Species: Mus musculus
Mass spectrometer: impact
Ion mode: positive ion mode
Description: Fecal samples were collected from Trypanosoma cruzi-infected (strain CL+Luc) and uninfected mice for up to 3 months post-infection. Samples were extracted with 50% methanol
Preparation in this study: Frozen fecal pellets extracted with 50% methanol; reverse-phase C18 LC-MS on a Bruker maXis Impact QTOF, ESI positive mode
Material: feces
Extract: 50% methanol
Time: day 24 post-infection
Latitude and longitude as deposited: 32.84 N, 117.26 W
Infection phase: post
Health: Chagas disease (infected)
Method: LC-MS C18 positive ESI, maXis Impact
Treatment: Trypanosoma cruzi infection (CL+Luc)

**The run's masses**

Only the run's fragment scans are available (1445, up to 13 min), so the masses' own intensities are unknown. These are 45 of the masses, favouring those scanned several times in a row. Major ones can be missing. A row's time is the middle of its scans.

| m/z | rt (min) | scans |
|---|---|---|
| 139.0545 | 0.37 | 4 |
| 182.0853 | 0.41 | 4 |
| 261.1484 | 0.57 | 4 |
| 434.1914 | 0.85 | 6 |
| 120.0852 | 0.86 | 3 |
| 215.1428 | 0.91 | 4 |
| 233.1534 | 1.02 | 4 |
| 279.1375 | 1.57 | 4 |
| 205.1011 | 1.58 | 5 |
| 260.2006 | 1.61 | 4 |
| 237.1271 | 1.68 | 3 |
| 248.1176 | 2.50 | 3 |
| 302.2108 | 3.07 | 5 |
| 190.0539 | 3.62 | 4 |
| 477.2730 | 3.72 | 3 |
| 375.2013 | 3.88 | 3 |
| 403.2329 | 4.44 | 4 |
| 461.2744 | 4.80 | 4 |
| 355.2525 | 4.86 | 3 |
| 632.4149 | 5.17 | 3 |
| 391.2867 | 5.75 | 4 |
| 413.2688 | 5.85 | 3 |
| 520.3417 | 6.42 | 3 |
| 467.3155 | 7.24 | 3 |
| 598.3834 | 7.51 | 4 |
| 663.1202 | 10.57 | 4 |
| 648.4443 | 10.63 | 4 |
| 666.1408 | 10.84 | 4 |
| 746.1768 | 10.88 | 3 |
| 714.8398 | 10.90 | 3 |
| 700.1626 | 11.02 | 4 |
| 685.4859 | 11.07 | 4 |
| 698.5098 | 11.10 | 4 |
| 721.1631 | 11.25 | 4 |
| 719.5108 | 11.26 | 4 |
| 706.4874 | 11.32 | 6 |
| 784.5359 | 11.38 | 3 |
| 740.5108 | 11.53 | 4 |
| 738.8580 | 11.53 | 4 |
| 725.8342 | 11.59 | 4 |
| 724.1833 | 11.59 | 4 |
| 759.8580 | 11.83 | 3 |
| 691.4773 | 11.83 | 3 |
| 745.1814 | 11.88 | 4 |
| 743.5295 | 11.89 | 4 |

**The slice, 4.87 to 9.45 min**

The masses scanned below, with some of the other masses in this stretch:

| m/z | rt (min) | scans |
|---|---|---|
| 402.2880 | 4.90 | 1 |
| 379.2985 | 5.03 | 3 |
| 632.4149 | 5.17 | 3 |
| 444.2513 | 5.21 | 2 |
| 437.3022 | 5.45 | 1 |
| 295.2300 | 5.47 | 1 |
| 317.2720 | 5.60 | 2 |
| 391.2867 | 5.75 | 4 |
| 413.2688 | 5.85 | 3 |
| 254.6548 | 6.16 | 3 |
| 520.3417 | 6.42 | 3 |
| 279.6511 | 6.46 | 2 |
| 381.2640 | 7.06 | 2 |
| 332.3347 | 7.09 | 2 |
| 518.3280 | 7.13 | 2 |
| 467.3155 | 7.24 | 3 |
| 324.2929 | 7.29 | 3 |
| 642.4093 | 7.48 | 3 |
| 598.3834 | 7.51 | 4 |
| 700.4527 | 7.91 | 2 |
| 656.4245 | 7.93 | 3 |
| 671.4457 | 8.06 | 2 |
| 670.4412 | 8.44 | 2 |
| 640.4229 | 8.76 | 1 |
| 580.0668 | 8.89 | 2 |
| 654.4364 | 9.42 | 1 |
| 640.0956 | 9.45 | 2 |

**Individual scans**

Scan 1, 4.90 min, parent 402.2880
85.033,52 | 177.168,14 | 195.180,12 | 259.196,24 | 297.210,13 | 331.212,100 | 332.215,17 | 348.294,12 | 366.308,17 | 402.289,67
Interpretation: Composition C21H40NO6+; not identified further.

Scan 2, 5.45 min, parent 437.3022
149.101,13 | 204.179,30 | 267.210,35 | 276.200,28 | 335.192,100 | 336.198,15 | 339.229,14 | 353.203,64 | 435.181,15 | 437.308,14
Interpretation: Composition C27H42NaO3+; not identified further. Another ion of the same compound would help confirm this. Much of the strong signal is not assigned to this ion.

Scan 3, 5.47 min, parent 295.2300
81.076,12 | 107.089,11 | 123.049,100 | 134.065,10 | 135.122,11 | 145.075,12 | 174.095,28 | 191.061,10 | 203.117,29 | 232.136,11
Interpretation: Ion formula probably C18H31O3+. Possibly formed in the source. Much of the strong signal is not assigned to this ion.

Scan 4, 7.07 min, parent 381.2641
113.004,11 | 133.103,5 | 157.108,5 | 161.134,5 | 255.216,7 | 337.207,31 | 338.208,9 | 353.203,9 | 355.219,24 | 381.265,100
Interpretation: No confident match or formula.

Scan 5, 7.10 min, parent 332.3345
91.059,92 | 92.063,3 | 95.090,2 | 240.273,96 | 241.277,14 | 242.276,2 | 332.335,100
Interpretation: Benzyl-dimethyl-tetradecylammonium, CCCCCCCCCCCCCC[N+](C)(C)Cc1ccccc1 or a close isomer (C23H42N, [M]+).

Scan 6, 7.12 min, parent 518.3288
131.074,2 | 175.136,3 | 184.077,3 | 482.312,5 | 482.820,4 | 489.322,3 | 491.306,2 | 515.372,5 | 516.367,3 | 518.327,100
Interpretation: Ion formula probably C26H49NO7P+. A better scan would help confirm this.

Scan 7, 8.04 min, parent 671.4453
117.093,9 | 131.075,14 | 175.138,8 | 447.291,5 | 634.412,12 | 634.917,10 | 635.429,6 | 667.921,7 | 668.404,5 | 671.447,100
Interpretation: Neutral losses: 2 H2O to 635.429.

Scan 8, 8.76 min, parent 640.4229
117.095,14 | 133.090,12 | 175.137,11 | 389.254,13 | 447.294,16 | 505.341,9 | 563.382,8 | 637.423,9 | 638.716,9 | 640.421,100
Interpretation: Not annotated.

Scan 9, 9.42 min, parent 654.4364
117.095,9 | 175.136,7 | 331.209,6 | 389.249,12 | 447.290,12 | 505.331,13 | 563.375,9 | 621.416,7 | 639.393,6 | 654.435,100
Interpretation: Neutral losses: C3H9NO2 to 563.375.

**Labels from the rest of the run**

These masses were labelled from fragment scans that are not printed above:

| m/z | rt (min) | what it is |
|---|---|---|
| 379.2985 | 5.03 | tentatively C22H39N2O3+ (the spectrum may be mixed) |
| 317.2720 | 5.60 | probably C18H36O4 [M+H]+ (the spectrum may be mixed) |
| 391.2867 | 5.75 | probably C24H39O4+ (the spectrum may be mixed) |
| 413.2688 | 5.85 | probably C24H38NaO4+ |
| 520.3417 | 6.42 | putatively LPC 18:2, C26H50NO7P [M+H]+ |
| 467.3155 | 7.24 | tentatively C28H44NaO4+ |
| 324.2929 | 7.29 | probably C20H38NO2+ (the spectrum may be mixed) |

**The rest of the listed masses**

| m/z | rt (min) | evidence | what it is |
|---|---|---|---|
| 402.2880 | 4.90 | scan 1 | probably C21H40NO6+ |
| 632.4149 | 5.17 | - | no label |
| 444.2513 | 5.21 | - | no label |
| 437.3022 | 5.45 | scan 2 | probably C27H42NaO3+ (the spectrum may be mixed) |
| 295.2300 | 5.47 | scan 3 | tentatively C18H31O3+ (the spectrum may be mixed) |
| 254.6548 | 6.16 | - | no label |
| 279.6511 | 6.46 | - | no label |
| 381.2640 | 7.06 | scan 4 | no label |
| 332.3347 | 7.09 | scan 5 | likely Benzyl-dimethyl-tetradecylammonium or an isomer, C23H42N [M]+, usually a lab contaminant |
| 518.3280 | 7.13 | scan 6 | tentatively C26H49NO7P+, in a PEG-type series, so probably a contaminant |
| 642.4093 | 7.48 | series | likely an ethoxylated polymer, one of a series 44.026 Da apart in neutral mass |
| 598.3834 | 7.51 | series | likely an ethoxylated polymer, one of a series 44.026 Da apart in neutral mass |
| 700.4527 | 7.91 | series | likely an ethoxylated polymer, one of a series 44.026 Da apart in neutral mass |
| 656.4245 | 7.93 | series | likely an ethoxylated polymer, one of a series 44.026 Da apart in neutral mass |
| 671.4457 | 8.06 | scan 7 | no label |
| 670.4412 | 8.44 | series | likely an ethoxylated polymer, one of a series 44.026 Da apart in neutral mass |
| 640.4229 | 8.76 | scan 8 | no label |
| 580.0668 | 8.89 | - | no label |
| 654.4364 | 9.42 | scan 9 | no label |
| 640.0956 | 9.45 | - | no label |